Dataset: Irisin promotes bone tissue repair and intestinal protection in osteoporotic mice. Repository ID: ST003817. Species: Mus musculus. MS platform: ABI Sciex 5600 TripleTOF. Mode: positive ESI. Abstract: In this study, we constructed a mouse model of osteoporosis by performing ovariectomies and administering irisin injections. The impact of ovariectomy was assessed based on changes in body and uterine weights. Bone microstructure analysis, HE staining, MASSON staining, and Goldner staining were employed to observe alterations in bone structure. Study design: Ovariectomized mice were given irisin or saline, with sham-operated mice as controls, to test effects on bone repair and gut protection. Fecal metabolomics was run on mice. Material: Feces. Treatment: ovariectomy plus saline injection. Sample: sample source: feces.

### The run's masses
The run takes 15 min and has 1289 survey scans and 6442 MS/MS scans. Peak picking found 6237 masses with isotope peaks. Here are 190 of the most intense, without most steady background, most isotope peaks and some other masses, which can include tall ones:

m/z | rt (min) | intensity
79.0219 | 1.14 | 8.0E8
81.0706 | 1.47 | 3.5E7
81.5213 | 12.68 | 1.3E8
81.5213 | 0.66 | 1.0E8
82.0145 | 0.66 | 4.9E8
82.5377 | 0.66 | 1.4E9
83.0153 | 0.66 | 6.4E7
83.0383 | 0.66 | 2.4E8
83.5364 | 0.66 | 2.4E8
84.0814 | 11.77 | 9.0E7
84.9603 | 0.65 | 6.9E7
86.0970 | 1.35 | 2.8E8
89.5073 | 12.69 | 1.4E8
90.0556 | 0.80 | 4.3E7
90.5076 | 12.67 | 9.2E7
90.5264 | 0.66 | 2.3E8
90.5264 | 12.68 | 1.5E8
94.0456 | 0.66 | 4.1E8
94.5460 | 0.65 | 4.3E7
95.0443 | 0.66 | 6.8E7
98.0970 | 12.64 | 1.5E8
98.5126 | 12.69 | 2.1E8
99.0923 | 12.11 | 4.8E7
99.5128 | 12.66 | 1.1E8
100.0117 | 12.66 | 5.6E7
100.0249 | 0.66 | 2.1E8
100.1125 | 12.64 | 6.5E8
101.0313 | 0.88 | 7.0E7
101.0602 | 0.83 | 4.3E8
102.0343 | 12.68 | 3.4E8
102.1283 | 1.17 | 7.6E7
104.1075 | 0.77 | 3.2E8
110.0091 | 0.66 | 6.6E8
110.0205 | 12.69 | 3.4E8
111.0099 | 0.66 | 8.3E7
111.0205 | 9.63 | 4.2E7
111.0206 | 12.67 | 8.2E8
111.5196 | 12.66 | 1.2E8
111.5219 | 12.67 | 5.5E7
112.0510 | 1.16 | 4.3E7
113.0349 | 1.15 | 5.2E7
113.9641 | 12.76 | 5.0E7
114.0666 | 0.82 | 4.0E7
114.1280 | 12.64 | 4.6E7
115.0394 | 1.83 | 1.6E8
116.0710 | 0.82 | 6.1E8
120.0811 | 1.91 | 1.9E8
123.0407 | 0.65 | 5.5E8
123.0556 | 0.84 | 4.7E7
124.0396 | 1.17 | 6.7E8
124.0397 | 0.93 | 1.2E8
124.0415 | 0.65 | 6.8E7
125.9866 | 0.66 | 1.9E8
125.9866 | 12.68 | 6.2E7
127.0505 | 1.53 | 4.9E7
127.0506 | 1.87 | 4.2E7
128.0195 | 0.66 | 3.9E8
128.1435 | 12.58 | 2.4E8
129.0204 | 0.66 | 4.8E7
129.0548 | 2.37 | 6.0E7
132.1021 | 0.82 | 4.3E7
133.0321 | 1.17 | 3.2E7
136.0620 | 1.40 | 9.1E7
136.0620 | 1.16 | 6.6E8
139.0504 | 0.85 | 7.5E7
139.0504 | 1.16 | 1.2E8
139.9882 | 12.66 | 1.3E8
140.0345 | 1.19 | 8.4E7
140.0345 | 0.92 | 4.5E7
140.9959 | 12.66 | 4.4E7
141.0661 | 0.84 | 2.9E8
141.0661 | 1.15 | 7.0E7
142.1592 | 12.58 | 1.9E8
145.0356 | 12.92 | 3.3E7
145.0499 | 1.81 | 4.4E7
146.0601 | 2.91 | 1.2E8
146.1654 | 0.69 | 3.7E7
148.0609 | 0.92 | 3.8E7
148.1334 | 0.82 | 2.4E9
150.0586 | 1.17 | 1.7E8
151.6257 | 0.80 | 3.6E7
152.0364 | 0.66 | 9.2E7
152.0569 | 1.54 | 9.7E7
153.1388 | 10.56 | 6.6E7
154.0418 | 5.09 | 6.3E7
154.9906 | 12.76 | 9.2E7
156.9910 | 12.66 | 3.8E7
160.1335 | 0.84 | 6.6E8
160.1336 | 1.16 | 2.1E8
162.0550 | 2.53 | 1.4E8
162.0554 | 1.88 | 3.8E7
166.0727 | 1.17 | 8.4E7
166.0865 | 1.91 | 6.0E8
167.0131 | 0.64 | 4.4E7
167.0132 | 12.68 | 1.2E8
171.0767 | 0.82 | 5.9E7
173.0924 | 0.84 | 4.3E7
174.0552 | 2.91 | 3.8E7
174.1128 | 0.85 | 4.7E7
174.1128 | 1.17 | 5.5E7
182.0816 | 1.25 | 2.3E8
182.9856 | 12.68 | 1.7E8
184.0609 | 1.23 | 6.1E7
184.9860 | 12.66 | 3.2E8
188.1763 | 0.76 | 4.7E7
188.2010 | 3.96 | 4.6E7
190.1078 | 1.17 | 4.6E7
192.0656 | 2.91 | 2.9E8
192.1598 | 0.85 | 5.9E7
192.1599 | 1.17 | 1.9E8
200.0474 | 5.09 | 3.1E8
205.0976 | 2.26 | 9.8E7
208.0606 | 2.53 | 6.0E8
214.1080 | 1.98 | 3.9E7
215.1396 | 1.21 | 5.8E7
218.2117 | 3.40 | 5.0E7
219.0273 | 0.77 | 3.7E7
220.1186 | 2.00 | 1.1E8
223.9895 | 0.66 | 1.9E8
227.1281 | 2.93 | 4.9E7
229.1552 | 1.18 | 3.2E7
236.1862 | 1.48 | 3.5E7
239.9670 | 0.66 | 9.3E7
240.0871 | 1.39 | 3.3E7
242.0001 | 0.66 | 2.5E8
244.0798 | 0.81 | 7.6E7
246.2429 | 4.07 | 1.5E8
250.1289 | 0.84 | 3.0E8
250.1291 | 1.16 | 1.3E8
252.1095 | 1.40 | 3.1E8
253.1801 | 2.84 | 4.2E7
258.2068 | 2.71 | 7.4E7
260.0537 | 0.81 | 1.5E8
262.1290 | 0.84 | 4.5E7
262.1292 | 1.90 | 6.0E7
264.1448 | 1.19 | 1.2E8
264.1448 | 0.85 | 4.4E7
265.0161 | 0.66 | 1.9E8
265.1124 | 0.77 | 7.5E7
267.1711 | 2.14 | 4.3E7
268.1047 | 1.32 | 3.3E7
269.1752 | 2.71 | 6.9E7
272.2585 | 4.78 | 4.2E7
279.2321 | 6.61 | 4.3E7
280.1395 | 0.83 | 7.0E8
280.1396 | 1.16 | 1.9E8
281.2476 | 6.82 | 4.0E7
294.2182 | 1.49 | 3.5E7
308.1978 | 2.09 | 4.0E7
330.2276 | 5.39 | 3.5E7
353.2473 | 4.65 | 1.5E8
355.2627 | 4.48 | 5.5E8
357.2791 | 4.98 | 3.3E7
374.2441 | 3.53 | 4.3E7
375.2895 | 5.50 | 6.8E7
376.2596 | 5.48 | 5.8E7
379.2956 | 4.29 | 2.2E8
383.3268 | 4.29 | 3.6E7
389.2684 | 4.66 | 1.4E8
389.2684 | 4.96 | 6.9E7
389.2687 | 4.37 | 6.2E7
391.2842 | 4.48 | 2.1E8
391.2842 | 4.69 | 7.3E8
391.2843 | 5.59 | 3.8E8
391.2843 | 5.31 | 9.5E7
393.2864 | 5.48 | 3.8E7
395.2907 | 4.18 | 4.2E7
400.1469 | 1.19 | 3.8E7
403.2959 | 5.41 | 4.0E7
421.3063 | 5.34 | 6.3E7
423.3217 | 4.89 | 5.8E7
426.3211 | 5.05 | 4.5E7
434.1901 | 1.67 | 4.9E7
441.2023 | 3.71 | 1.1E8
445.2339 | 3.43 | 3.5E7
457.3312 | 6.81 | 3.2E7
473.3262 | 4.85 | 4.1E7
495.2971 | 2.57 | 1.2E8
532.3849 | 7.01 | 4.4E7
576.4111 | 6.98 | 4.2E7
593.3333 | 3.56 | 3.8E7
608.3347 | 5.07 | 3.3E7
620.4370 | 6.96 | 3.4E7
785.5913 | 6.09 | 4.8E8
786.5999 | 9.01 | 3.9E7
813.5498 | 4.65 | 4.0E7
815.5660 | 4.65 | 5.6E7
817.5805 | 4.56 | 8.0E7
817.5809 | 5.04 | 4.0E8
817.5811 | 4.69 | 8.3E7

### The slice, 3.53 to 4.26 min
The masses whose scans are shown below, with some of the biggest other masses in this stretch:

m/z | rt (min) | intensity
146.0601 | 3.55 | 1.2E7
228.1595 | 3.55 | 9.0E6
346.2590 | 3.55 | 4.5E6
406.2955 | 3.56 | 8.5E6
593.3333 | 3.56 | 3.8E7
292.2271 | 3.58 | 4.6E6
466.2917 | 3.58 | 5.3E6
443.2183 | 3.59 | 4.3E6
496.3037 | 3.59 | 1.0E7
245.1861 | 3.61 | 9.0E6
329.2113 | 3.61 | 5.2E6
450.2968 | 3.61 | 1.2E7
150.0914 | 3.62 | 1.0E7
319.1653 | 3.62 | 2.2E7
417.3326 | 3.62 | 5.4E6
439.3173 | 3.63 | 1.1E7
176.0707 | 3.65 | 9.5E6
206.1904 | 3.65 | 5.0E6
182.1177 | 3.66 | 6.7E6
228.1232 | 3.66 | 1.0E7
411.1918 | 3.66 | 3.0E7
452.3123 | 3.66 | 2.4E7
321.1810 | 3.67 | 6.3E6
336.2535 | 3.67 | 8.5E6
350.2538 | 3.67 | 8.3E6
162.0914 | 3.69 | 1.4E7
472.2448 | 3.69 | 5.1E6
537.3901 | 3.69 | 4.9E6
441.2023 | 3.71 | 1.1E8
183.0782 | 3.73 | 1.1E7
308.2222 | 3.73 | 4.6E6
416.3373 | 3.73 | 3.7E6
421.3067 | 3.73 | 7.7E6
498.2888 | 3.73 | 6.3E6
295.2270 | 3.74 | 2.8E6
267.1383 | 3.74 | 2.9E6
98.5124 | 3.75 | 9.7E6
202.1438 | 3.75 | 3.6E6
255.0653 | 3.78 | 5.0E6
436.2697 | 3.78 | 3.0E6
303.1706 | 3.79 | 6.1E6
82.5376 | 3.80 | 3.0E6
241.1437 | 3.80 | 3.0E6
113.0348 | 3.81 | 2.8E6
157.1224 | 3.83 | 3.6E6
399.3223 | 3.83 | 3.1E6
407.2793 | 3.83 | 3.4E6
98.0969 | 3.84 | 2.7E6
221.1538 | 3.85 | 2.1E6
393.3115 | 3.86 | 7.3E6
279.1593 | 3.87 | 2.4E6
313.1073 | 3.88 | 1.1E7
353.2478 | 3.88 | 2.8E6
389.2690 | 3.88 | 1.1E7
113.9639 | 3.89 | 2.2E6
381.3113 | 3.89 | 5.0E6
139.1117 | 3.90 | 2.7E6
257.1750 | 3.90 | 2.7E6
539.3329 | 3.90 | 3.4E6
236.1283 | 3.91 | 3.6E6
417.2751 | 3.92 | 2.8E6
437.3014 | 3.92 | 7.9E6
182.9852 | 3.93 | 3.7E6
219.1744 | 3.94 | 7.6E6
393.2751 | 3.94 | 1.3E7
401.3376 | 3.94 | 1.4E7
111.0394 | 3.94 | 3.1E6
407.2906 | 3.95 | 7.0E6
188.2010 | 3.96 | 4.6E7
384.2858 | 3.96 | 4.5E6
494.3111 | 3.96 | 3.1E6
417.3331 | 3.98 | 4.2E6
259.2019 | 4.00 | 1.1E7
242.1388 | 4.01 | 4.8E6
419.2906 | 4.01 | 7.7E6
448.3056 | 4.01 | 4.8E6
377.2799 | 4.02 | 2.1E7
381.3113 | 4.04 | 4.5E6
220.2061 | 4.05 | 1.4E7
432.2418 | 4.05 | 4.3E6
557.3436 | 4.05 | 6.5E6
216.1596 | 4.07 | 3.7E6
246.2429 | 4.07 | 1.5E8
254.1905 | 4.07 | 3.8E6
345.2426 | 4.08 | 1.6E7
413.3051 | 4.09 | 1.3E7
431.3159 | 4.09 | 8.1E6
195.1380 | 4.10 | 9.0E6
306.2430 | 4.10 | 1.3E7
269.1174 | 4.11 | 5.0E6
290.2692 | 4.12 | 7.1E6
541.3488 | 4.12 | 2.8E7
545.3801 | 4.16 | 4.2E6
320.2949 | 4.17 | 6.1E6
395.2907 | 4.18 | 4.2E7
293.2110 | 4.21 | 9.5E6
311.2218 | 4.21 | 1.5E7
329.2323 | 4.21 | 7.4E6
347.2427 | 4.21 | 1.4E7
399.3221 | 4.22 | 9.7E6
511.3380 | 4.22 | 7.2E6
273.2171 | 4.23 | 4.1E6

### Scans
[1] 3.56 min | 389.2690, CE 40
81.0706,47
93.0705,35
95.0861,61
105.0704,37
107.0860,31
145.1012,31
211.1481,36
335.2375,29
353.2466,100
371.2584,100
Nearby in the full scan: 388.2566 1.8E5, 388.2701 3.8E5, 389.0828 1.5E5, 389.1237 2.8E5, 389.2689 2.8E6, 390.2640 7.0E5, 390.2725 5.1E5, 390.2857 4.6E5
Neutral losses: H2O to 371.2584, 3 H2O to 335.2375. By mass alone: 145.1012 C11H13+, 107.0860 C8H11+, 105.0704 C8H9+, 95.0861 C7H11+, 93.0705 C7H9+, 81.0706 C6H9+. No formula scored well. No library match.

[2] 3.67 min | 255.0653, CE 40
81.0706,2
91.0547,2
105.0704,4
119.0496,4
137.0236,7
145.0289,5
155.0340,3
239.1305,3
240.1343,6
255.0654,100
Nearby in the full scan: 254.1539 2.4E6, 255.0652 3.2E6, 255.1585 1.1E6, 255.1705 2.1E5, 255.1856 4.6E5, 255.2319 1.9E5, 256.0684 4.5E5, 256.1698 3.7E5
By mass alone: 91.0547 C7H7+, 81.0706 C6H9+. Often a marker: 91.0547 (benzyl or tropylium); isomers are possible. No formula scored well. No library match.

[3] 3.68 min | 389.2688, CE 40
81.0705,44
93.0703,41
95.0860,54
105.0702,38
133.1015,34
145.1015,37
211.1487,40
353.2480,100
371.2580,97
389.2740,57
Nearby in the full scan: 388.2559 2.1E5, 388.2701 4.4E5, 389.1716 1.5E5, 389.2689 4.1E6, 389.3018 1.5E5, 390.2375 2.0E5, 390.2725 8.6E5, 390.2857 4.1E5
Neutral losses: H2O to 371.2580, 2 H2O to 353.2480. By mass alone: 145.1015 C11H13+, 133.1015 C10H13+, 105.0702 C8H9+, 95.0860 C7H11+, 93.0703 C7H9+, 81.0705 C6H9+. No formula scored well. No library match.

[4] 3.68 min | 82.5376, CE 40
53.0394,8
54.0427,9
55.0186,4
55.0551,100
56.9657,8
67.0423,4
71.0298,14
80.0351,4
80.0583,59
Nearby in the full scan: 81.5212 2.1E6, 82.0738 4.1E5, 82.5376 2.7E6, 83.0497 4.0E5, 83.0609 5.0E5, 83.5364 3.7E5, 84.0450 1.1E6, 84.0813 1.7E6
No formula scored well. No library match.

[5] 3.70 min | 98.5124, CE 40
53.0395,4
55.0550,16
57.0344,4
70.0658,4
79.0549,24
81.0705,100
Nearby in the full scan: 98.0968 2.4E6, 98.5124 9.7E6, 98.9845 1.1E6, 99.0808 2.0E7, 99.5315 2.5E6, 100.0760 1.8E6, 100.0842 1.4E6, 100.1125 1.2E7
No formula scored well. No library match. The spectrum may be mixed.

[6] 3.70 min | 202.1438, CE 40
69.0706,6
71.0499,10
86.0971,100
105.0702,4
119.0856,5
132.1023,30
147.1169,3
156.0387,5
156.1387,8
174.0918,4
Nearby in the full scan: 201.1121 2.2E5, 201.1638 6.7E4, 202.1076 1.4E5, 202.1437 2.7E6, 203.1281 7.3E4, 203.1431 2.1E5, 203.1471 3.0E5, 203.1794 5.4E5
Ion C10H20NO3+, likely [M+H]+ of C10H19NO3; structure open. Likely class: Carboxylic acids and derivatives.
Annotated peaks: 69.0706: C5H9+; 71.0499: C4H7O+; 86.0971: C5H12N+; 119.0856: C9H11+; 132.1023: C6H14NO2+ loss of C4H6O; 156.1387: C9H18NO+ loss of CH2O2

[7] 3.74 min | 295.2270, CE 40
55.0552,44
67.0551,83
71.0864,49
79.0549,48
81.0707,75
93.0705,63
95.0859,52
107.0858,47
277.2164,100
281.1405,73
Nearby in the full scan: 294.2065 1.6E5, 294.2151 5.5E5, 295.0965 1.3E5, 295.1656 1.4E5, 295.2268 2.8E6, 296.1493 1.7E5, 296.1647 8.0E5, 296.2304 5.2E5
Neutral losses: H2O to 277.2164. By mass alone: 107.0858 C8H11+, 95.0859 C7H11+, 93.0705 C7H9+, 81.0707 C6H9+, 79.0549 C6H7+, 71.0864 C5H11+, 67.0551 C5H7+, 55.0552 C4H7+. No formula scored well. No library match.

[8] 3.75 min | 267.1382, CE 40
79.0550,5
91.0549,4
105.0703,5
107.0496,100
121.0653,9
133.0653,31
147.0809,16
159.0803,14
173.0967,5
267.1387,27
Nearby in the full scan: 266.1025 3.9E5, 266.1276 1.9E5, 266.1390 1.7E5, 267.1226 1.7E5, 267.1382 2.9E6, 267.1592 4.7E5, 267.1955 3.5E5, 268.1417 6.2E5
Ion formula C18H19O2+; adduct and structure open.
Annotated peaks: 79.0550: C6H7+; 105.0703: C8H9+; 107.0496: C7H7O+; 121.0653: C8H9O+; 133.0653: C9H9O+; 147.0809: C10H11O+; 159.0803: C11H11O+; 173.0967: C12H13O+ loss of C6H6O; 267.1387: C18H19O2+ precursor

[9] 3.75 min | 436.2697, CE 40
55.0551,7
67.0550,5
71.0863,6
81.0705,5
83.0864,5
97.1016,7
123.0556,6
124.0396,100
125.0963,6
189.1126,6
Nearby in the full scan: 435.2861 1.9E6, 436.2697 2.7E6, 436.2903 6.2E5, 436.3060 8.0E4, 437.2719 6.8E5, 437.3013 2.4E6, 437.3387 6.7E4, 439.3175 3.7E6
Ion formula probably C24H38NO6+. The call may need more than this one scan.
Annotated peaks: 55.0551: C4H7+; 67.0550: C5H7+; 71.0863: C5H11+; 81.0705: C6H9+; 83.0864: C6H11+; 97.1016: C7H13+; 125.0963: C8H13O+; 189.1126: C9H17O4+

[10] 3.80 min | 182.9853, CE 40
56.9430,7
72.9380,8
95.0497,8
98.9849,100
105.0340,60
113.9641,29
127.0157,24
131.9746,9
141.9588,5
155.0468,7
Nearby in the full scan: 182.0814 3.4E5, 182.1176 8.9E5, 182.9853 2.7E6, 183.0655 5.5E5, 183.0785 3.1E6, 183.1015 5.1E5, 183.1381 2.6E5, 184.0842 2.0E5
Likely inorganic or metal-containing ion. This scan alone may not settle the call. The spectrum may be mixed.

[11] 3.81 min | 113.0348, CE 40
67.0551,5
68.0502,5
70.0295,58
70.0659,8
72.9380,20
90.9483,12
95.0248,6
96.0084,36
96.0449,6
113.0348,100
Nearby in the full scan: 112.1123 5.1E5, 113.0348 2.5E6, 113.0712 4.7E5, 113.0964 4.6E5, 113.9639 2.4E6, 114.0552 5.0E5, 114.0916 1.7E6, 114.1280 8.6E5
Ion C4H5N2O2+, likely [M+H]+ of C4H4N2O2; structure open.
Ranked candidates for C4H4N2O2 [M+H]+: Uracil, O=c1cc[nH]c(=O)[nH]1 (31%); something else (69%)
Annotated peaks: 70.0295: C3H4NO+ loss of HNCO; 95.0248: C4H3N2O+ loss of H2O; 96.0084: C4H2NO2+ loss of NH3; 113.0348: C4H5N2O2+ precursor

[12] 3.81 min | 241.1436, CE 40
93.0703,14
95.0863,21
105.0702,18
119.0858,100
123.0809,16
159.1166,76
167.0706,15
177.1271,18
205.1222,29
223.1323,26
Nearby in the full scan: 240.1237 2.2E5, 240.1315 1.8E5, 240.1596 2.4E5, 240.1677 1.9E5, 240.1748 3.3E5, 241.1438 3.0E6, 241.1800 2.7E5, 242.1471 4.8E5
Ion C13H21O4+, likely [M+H]+ of C13H20O4; structure open.
Annotated peaks: 93.0703: C7H9+; 95.0863: C7H11+; 105.0702: C8H9+; 119.0858: C9H11+; 123.0809: C8H11O+; 159.1166: C12H15+; 167.0706: C9H11O3+ loss of C4H10O; 177.1271: C12H17O+ loss of CH2O2 + H2O; 205.1222: C13H17O2+ loss of 2 H2O

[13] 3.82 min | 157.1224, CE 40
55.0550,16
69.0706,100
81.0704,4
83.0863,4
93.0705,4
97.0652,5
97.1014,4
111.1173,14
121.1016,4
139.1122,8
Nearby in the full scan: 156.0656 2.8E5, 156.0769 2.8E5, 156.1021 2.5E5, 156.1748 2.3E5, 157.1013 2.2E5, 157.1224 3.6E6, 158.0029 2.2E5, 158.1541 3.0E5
Ion C9H17O2+, likely [M+H]+ of C9H16O2; structure open. Likely class: Lactones.
Ranked candidates for C9H16O2 [M+H]+: Delta-nonalactone, CCCCC1CCCC(=O)O1 (5%); 5-butan-2-yl-3-methyloxolan-2-one, CCC(C)C1CC(C)C(=O)O1 (4%); 3-methyl-6-propyloxan-2-one, CCCC1CCC(C)C(=O)O1 (4%); 7-ethyl-3-methyloxepan-2-one, CCC1CCCC(C)C(=O)O1 (4%); something else (83%)
Annotated peaks: 55.0550: C4H7+; 69.0706: C5H9+ loss of C4H8O2; 83.0863: C6H11+ loss of C3H6O2; 97.0652: C6H9O+ loss of C3H8O; 111.1173: C8H15+ loss of CH2O2; 139.1122: C9H15O+ loss of H2O

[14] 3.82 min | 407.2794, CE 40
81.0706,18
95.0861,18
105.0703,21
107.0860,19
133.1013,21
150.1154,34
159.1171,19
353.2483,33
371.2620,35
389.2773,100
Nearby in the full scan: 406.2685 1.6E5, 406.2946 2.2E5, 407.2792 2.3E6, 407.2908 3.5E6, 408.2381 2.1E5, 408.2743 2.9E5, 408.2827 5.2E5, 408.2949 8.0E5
Ion formula C24H39O5+; adduct and structure open. The spectrum may be mixed.
Annotated peaks: 81.0706: C6H9+; 95.0861: C7H11+; 105.0703: C8H9+; 107.0860: C8H11+; 133.1013: C10H13+; 159.1171: C12H15+; 353.2483: C24H33O2+ loss of 3 H2O

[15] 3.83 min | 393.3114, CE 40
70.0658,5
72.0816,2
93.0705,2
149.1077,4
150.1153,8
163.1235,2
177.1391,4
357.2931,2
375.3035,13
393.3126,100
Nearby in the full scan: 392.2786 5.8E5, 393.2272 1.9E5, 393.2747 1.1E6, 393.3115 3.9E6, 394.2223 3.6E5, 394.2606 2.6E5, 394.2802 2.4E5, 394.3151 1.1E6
Ion formula probably C23H41N2O3+.
Annotated peaks: 70.0658: C4H8N+; 72.0816: C4H10N+; 93.0705: C7H9+; 149.1077: C9H13N2+; 150.1153: C9H14N2+•; 163.1235: C10H15N2+; 177.1391: C11H17N2+; 357.2931: C23H37N2O+ loss of 2 H2O; 375.3035: C23H39N2O2+ loss of H2O; 393.3126: C23H41N2O3+ precursor

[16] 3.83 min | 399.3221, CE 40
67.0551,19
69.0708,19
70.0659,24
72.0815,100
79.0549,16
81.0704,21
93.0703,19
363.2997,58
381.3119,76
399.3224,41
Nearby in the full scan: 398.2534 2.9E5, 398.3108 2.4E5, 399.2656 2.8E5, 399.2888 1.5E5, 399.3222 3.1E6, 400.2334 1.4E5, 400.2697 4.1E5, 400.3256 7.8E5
Ion C22H43N2O4+, likely [M+H]+ of C22H42N2O4; structure open.
Annotated peaks: 67.0551: C5H7+; 69.0708: C5H9+; 70.0659: C4H8N+; 72.0815: C4H10N+; 79.0549: C6H7+; 81.0704: C6H9+; 93.0703: C7H9+; 381.3119: C22H41N2O3+ loss of H2O; 399.3224: C22H43N2O4+ precursor

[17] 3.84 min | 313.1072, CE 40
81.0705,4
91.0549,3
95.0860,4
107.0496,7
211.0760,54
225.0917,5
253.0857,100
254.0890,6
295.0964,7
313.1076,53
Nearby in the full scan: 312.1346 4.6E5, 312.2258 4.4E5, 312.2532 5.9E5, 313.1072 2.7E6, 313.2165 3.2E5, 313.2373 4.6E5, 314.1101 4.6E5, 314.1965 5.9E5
Ion formula probably C18H17O5+.
Ranked candidates for C18H16O5 [M+H]+: Combretastatin D-1, O=C1CCc2ccc(O)c(c2)Oc2ccc(cc2)C2OC2CO1 (26%); O=C1CCc2ccc(O)c(c2)Oc2cccc(c2)C2OC2CO1 (4%); something else (70%)
Annotated peaks: 107.0496: C7H7O+; 211.0760: C14H11O2+; 225.0917: C15H13O2+ loss of C3H4O3; 253.0857: C16H13O3+ loss of C2H4O2; 295.0964: C18H15O4+ loss of H2O; 313.1076: C18H17O5+ precursor

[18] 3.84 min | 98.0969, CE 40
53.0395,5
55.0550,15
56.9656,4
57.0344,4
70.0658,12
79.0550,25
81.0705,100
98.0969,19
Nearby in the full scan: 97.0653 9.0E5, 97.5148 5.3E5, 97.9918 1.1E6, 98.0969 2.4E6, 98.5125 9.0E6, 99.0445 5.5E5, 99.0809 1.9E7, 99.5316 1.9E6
Ion formula C6H12N+; adduct and structure open.
Annotated peaks: 53.0395: C4H5+ loss of C2H7N; 55.0550: C4H7+ loss of C2H5N; 70.0658: C4H8N+ loss of C2H4; 81.0705: C6H9+ loss of NH3; 98.0969: C6H12N+ precursor

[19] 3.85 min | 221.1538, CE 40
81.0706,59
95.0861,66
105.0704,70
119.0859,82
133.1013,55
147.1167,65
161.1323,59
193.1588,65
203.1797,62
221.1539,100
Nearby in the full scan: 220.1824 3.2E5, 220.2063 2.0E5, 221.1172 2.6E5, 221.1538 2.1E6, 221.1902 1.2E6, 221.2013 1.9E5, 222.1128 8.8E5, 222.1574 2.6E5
Ion formula C14H21O2+; adduct and structure open.
Annotated peaks: 81.0706: C6H9+; 95.0861: C7H11+; 105.0704: C8H9+; 119.0859: C9H11+; 133.1013: C10H13+ loss of C4H8O2; 147.1167: C11H15+ loss of C3H6O2; 161.1323: C12H17+ loss of C2H4O2; 193.1588: C13H21O+ loss of CO; 221.1539: C14H21O2+ precursor

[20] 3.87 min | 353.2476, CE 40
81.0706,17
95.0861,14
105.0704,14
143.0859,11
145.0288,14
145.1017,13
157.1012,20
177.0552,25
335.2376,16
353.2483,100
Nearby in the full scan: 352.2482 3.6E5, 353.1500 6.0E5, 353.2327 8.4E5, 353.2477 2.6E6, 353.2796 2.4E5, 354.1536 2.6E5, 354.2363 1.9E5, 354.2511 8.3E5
Ion formula C24H33O2+; adduct and structure open. Likely class: Steroids and steroid derivatives.
Annotated peaks: 81.0706: C6H9+; 95.0861: C7H11+; 105.0704: C8H9+; 143.0859: C11H11+; 145.0288: C9H5O2+; 145.1017: C11H13+; 157.1012: C12H13+; 335.2376: C24H31O+ loss of H2O; 353.2483: C24H33O2+ precursor

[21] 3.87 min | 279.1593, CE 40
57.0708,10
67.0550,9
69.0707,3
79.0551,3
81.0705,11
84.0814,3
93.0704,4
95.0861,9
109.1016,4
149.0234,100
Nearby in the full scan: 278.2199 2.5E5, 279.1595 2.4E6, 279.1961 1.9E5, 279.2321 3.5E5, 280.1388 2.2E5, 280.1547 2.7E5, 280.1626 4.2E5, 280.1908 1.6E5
[M+H]+ of C16H22O4; a weak lead is Dibutyl phthalate, CCCCOC(=O)c1ccccc1C(=O)OCCCC or something close to it. Likely class: Benzene and substituted derivatives.
Annotated peaks: 57.0708: C4H9+; 67.0550: C5H7+; 81.0705: C6H9+; 93.0704: C7H9+; 95.0861: C7H11+; 149.0234: C8H5O3+

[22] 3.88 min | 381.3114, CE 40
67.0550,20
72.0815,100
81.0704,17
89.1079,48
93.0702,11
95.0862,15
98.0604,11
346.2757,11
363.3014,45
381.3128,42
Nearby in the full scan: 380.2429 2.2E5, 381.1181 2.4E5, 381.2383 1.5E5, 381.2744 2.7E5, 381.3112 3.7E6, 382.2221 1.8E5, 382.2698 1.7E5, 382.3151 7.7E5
Comes out with scan 16, and together they fit one molecule, C22H42N2O4, as [M+H]+ there and [M+H-H2O]+ here. So this ion is probably C22H41N2O3+.
Annotated peaks: 67.0550: C5H7+; 72.0815: C4H10N+; 81.0704: C6H9+; 89.1079: C4H13N2+; 93.0702: C7H9+; 95.0862: C7H11+; 98.0604: C5H8NO+; 346.2757: C22H36NO2+ loss of H2O + NH3; 363.3014: C22H39N2O2+ loss of H2O; 381.3128: C22H41N2O3+ precursor

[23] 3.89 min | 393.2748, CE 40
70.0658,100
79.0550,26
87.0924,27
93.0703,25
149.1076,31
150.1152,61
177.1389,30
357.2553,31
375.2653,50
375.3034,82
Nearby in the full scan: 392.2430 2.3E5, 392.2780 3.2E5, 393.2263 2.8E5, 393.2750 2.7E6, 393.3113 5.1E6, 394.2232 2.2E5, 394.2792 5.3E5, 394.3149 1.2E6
Ion formula C22H37N2O4+; adduct and structure open.
Annotated peaks: 70.0658: C4H8N+; 79.0550: C6H7+; 87.0924: C4H11N2+; 93.0703: C7H9+; 149.1076: C9H13N2+; 150.1152: C9H14N2+•; 177.1389: C11H17N2+; 357.2553: C22H33N2O2+ loss of 2 H2O; 375.2653: C22H35N2O3+ loss of H2O

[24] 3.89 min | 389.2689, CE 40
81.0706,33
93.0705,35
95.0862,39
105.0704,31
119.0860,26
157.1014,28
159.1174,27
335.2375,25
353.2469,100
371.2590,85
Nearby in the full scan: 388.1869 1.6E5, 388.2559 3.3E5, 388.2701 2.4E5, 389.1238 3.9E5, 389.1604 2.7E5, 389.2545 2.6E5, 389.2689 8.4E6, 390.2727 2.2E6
Ion formula C24H37O4+; adduct and structure open. Likely class: Steroids and steroid derivatives.
Annotated peaks: 81.0706: C6H9+; 93.0705: C7H9+; 95.0862: C7H11+; 105.0704: C8H9+; 119.0860: C9H11+; 157.1014: C12H13+; 159.1174: C12H15+; 335.2375: C24H31O+ loss of 3 H2O; 371.2590: C24H35O3+ loss of H2O

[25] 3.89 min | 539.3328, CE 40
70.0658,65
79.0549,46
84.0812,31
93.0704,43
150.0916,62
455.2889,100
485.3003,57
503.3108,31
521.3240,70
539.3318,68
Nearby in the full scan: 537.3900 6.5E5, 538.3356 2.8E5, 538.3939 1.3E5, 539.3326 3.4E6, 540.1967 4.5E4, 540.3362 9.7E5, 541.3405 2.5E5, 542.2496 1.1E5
Ion formula probably C28H47N2O8+. Another ion of the same compound would help confirm this.
Annotated peaks: 70.0658: C4H8N+; 79.0549: C6H7+; 84.0812: C5H10N+; 93.0704: C7H9+; 150.0916: C9H12NO+; 455.2889: C24H41NO7+•; 485.3003: C25H43NO8+•; 521.3240: C28H45N2O7+ loss of H2O; 539.3318: C28H47N2O8+ precursor

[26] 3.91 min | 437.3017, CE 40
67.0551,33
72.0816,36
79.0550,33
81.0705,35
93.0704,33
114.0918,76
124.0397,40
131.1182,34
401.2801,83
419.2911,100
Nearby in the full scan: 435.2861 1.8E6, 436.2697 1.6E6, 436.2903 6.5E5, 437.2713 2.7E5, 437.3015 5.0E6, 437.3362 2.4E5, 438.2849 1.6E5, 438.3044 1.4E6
Formula only (level 4): C24H40N2O5, [M+H]+.
Annotated peaks: 67.0551: C5H7+; 72.0816: C4H10N+; 79.0550: C6H7+; 81.0705: C6H9+; 93.0704: C7H9+; 114.0918: C6H12NO+; 124.0397: C6H6NO2+; 131.1182: C6H15N2O+; 401.2801: C24H37N2O3+ loss of 2 H2O; 419.2911: C24H39N2O4+ loss of H2O

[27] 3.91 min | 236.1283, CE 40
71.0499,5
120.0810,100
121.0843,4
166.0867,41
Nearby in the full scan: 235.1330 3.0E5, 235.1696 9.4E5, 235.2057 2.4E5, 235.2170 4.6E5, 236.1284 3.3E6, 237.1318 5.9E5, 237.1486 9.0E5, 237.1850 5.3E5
[M+H]+, C13H17NO3, CCCC(=O)NC(Cc1ccccc1)C(=O)O, Phe-C4:0 [level 2] No standard was run, so an isomer is possible.
Annotated peaks: 71.0499: C4H7O+ from *C(=O)CCC; 120.0810: C8H10N+ phenylalanine immonium; 166.0867: C9H12NO2+ from *NC(Cc1ccccc1)C(=O)O

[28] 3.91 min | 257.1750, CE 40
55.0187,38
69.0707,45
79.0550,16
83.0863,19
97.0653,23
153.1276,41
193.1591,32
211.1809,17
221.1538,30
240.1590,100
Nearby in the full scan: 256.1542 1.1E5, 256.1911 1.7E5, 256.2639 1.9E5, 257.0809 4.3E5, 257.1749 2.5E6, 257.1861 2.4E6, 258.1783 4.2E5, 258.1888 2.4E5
Ion formula probably C14H25O4+. The spectrum may be mixed.
Annotated peaks: 55.0187: C3H3O+; 69.0707: C5H9+; 79.0550: C6H7+; 83.0863: C6H11+; 97.0653: C6H9O+; 153.1276: C10H17O+; 193.1591: C13H21O+ loss of CH2O2 + H2O; 221.1538: C14H21O2+ loss of 2 H2O

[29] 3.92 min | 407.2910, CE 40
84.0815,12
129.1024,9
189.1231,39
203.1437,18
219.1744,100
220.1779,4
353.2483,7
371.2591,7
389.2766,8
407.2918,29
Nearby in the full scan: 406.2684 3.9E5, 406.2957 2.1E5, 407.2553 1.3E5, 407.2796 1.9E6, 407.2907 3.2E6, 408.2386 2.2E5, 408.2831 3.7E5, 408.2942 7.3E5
Ion C23H39N2O4+, likely [M+H]+ of C23H38N2O4; structure open.
Annotated peaks: 84.0815: C5H10N+; 129.1024: C6H13N2O+; 203.1437: C14H19O+; 219.1744: C15H23O+; 407.2918: C23H39N2O4+ precursor

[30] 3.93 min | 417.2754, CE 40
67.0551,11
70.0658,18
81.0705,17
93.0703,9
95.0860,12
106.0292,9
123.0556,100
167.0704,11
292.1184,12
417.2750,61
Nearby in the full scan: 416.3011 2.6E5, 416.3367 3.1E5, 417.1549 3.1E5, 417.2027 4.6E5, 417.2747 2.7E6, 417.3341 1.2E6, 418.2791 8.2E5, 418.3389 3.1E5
By mass alone: 95.0860 C7H11+, 93.0703 C7H9+, 81.0705 C6H9+, 70.0658 C4H8N+, 67.0551 C5H7+. Often a marker: 70.0658 (proline immonium); isomers are possible. No formula scored well. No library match.

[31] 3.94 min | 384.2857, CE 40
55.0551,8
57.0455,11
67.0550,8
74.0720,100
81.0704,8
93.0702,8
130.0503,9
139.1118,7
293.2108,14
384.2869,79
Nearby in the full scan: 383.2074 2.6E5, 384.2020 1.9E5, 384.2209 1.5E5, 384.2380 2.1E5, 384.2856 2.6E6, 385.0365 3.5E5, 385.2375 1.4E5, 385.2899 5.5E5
Ion formula probably C20H38N3O4+.
Annotated peaks: 55.0551: C4H7+; 57.0455: C2H5N2+; 67.0550: C5H7+; 81.0704: C6H9+; 93.0702: C7H9+; 130.0503: C5H8NO3+; 139.1118: C9H15O+; 384.2869: C20H38N3O4+ precursor

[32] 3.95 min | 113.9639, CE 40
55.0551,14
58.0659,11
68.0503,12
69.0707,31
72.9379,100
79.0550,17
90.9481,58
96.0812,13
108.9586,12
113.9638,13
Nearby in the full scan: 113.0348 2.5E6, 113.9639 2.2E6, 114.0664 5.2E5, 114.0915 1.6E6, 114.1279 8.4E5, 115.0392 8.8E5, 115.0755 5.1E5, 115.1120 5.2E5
Likely iron adduct ion: FeC2H4NO+. The spectrum may be mixed.

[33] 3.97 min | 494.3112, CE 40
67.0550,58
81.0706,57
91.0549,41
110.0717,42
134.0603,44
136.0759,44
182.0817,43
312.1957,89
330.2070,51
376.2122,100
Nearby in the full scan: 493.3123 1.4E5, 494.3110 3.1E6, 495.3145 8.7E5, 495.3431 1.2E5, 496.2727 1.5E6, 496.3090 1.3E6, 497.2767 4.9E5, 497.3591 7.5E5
Ion formula probably C27H44NO7+. The call may need more than this one scan.
Annotated peaks: 67.0550: C5H7+; 81.0706: C6H9+; 91.0549: C7H7+; 134.0603: C8H8NO+; 136.0759: C8H10NO+; 182.0817: C9H12NO3+; 312.1957: C17H28O5+•; 330.2070: C20H28NO3+; 376.2122: C21H30NO5+

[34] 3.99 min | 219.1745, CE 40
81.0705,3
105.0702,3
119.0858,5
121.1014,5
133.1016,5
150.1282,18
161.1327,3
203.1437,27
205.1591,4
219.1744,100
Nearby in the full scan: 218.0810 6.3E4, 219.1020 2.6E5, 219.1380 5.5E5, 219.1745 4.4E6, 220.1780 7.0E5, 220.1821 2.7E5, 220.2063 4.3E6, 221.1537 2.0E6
Tentatively 3,5-Di-tert-butyl-4-hydroxybenzyl alcohol, CC(C)(C)c1cc(CO)cc(C(C)(C)C)c1O (C15H24O2, [M+H-H2O]+). Likely class: Benzene and substituted derivatives.
Ranked candidates for C15H24O2 [M+H-H2O]+: 3,5-Di-tert-butyl-4-hydroxybenzyl alcohol, CC(C)(C)c1cc(CO)cc(C(C)(C)C)c1O (62%); 2,6-di-tert-butyl-4-methoxyphenol, COc1cc(C(C)(C)C)c(O)c(C(C)(C)C)c1 (3%); something else (35%)
Annotated peaks: 81.0705: C6H9+; 105.0702: C8H9+; 119.0858: C9H11+; 121.1014: C9H13+ loss of C6H10O; 133.1016: C10H13+ loss of C5H10O; 161.1327: C12H17+ loss of C3H6O; 203.1437: C14H19O+ loss of CH4; 205.1591: C14H21O+ loss of CH2; 219.1744: C15H23O+ precursor

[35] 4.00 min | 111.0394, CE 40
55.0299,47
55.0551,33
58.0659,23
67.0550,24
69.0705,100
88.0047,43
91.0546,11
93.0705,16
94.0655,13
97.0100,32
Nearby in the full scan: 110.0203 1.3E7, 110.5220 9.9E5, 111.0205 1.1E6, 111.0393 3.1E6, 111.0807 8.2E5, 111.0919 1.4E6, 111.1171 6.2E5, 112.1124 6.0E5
No formula scored well. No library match. The spectrum may be mixed.

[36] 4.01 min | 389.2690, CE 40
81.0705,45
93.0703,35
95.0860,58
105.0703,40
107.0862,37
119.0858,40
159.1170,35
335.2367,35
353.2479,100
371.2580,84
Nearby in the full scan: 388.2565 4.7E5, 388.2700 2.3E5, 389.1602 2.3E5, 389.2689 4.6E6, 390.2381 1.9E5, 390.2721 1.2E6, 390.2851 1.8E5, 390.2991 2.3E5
Level 3: C24H36O4 | [M+H]+ | CC(CCC(=O)O)C1CCC2C3C(=O)CC4CC(=O)CCC4(C)C3CCC12C or isomer.
Annotated peaks: 81.0705: C6H9+; 93.0703: C7H9+; 95.0860: C7H11+; 105.0703: C8H9+; 107.0862: C8H11+; 119.0858: C9H11+; 159.1170: C12H15+; 335.2367: C24H31O+ loss of 3 H2O; 353.2479: C24H33O2+ loss of 2 H2O; 371.2580: C24H35O3+ loss of H2O

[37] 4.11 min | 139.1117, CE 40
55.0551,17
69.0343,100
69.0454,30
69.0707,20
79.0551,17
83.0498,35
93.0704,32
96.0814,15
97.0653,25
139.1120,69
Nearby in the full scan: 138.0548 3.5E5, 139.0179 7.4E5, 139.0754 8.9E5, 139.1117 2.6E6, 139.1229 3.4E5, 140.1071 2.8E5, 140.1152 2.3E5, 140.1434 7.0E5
Tentatively Isophorone, CC1=CC(=O)CC(C)(C)C1 (C9H14O, [M+H]+). Likely class: Organooxygen compounds.
Ranked candidates for C9H14O [M+H]+: Isophorone, CC1=CC(=O)CC(C)(C)C1 (61%); 4-ethyl-3,4-dimethylcyclopent-2-en-1-one, CCC1(C)CC(=O)C=C1C (8%); 2-ethylidene-4,4-dimethylcyclopentan-1-one, CC=C1CC(C)(C)CC1=O (5%); 5-ethyl-3-methylcyclohex-2-en-1-one, CCC1CC(=O)C=C(C)C1 (4%); 3,6-dimethylcyclohept-2-en-1-one, CC1=CC(=O)CC(C)CC1 (4%); something else (18%)
Annotated peaks: 55.0551: C4H7+ loss of C5H8O; 69.0343: C4H5O+ loss of C5H10; 69.0707: C5H9+ loss of C4H6O; 79.0551: C6H7+ loss of C3H8O; 83.0498: C5H7O+ loss of C4H8; 93.0704: C7H9+ loss of C2H6O; 97.0653: C6H9O+ loss of C3H6; 139.1120: C9H15O+ precursor

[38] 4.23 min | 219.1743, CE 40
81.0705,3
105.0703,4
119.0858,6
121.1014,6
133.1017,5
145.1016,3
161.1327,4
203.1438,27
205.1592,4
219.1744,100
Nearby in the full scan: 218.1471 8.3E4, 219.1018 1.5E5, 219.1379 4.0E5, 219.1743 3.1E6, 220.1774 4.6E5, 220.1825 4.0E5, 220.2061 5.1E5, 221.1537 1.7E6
Ion formula C15H23O+; adduct and structure open.
Annotated peaks: 81.0705: C6H9+; 105.0703: C8H9+; 119.0858: C9H11+; 121.1014: C9H13+ loss of C6H10O; 133.1017: C10H13+ loss of C5H10O; 145.1016: C11H13+ loss of C4H10O; 161.1327: C12H17+ loss of C3H6O; 203.1438: C14H19O+ loss of CH4; 205.1592: C14H21O+ loss of CH2; 219.1744: C15H23O+ precursor

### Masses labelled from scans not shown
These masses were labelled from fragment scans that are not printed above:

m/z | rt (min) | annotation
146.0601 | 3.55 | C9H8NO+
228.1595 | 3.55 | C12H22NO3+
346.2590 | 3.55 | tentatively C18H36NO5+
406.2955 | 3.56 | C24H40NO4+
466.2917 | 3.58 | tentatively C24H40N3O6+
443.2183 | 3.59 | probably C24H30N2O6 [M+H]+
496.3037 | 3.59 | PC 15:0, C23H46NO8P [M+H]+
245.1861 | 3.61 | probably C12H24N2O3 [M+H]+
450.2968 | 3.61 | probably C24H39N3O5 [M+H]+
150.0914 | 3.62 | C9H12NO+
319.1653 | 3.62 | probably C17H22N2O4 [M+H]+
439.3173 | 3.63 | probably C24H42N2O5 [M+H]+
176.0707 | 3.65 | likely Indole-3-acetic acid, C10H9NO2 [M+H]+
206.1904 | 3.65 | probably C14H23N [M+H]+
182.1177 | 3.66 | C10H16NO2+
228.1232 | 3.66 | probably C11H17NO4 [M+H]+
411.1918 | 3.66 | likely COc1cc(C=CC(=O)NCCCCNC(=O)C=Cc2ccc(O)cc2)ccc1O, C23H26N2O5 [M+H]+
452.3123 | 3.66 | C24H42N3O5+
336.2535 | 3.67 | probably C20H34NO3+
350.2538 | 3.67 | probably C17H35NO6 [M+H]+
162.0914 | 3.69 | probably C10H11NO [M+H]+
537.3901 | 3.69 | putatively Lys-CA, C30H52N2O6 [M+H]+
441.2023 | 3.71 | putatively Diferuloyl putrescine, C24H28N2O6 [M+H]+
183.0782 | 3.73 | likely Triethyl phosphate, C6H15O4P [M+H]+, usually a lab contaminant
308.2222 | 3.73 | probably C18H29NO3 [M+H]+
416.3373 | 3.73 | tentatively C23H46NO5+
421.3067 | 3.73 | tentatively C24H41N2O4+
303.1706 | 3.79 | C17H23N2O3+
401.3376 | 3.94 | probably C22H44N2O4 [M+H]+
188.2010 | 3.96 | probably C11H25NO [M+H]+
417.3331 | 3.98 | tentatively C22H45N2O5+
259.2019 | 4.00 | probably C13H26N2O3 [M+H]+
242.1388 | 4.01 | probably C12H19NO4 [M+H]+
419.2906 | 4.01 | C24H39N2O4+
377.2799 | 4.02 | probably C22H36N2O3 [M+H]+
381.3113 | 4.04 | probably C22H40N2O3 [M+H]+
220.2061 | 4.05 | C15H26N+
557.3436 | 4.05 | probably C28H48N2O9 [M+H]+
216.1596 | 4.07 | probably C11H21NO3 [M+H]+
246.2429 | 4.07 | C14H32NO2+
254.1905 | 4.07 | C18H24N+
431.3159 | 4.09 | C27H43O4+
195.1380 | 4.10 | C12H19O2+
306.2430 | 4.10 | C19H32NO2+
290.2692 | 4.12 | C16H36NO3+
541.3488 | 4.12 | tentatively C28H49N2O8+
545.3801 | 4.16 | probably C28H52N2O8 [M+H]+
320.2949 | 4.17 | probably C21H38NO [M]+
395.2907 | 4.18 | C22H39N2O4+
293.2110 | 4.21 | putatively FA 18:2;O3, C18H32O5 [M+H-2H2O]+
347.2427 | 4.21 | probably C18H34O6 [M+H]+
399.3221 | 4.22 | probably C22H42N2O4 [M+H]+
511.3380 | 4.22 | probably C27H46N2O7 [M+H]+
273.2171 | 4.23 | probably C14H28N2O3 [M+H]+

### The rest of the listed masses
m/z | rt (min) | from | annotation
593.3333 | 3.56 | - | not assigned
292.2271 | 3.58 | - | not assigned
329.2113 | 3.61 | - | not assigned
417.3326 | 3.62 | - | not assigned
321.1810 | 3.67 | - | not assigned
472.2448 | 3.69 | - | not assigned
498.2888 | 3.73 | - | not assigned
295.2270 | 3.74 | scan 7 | not assigned
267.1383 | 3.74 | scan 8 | C18H19O2+
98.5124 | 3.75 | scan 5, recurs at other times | not assigned (perhaps background, or a peak's tail)
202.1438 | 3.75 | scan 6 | probably C10H19NO3 [M+H]+
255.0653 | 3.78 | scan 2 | not assigned
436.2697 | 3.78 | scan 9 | tentatively C24H38NO6+
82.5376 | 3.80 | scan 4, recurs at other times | not assigned (perhaps background, or a peak's tail)
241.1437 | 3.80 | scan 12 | probably C13H20O4 [M+H]+
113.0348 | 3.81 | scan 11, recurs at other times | probably C4H4N2O2 [M+H]+ (perhaps background, or a peak's tail)
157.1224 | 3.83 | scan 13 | probably C9H16O2 [M+H]+
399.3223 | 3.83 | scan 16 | probably C22H42N2O4 [M+H]+
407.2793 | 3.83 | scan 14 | C24H39O5+ (the spectrum may be mixed)
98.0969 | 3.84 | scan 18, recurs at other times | C6H12N+ (perhaps background, or a peak's tail)
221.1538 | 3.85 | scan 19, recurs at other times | C14H21O2+ (perhaps background, or a peak's tail)
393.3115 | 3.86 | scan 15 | tentatively C23H41N2O3+
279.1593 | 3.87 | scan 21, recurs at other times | tentatively Dibutyl phthalate or an isomer, C16H22O4 [M+H]+, usually a lab contaminant (perhaps background, or a peak's tail)
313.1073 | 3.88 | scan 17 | tentatively C18H17O5+
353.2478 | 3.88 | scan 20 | C24H33O2+
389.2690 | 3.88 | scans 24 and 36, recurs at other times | tentatively CC(CCC(=O)O)C1CCC2C3C(=O)CC4CC(=O)CCC4(C)C3CCC12C or an isomer, C24H36O4 [M+H]+ (perhaps background, or a peak's tail)
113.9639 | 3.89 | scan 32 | probably an iron adduct ion
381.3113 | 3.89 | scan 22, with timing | probably [M+H-H2O]+ of the molecule that gives 399.3223 (C22H42N2O4)
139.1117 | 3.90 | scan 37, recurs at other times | tentatively Isophorone, C9H14O [M+H]+ (perhaps background, or a peak's tail)
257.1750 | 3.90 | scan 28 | tentatively C14H25O4+ (the spectrum may be mixed)
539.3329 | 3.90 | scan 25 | tentatively C28H47N2O8+
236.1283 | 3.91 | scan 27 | putatively Phe-C4:0, C13H17NO3 [M+H]+
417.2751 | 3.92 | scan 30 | not assigned
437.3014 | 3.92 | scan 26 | probably C24H40N2O5 [M+H]+
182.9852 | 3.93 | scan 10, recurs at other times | probably an inorganic or metal-containing ion (perhaps background, or a peak's tail)
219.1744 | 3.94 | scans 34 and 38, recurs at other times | tentatively 3,5-Di-tert-butyl-4-hydroxybenzyl alcohol, C15H24O2 [M+H-H2O]+, usually a lab contaminant (perhaps background, or a peak's tail)
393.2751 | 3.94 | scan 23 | C22H37N2O4+
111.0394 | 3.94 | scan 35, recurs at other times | not assigned (perhaps background, or a peak's tail)
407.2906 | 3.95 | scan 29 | probably C23H38N2O4 [M+H]+
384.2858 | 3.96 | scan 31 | tentatively C20H38N3O4+
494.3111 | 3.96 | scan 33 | tentatively C27H44NO7+
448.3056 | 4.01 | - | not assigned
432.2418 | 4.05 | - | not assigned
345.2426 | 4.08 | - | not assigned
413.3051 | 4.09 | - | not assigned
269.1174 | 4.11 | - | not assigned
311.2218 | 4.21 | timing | probably [M+H-H2O]+ of the molecule that gives 293.2110 (putatively FA 18:2;O3)
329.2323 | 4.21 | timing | probably [M+H]+ of the molecule that gives 293.2110 (putatively FA 18:2;O3)

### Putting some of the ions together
- At 3.83 min, 2 masses probably come from one molecule, C22H42N2O4: 399.3223 [M+H]+ and 381.3113 [M+H-H2O]+.
- At 4.21 min, 3 masses probably come from one molecule, putatively FA 18:2;O3 (C18H32O5): 293.2110 [M+H-2H2O]+, 329.2323 [M+H]+ and 311.2218 [M+H-H2O]+.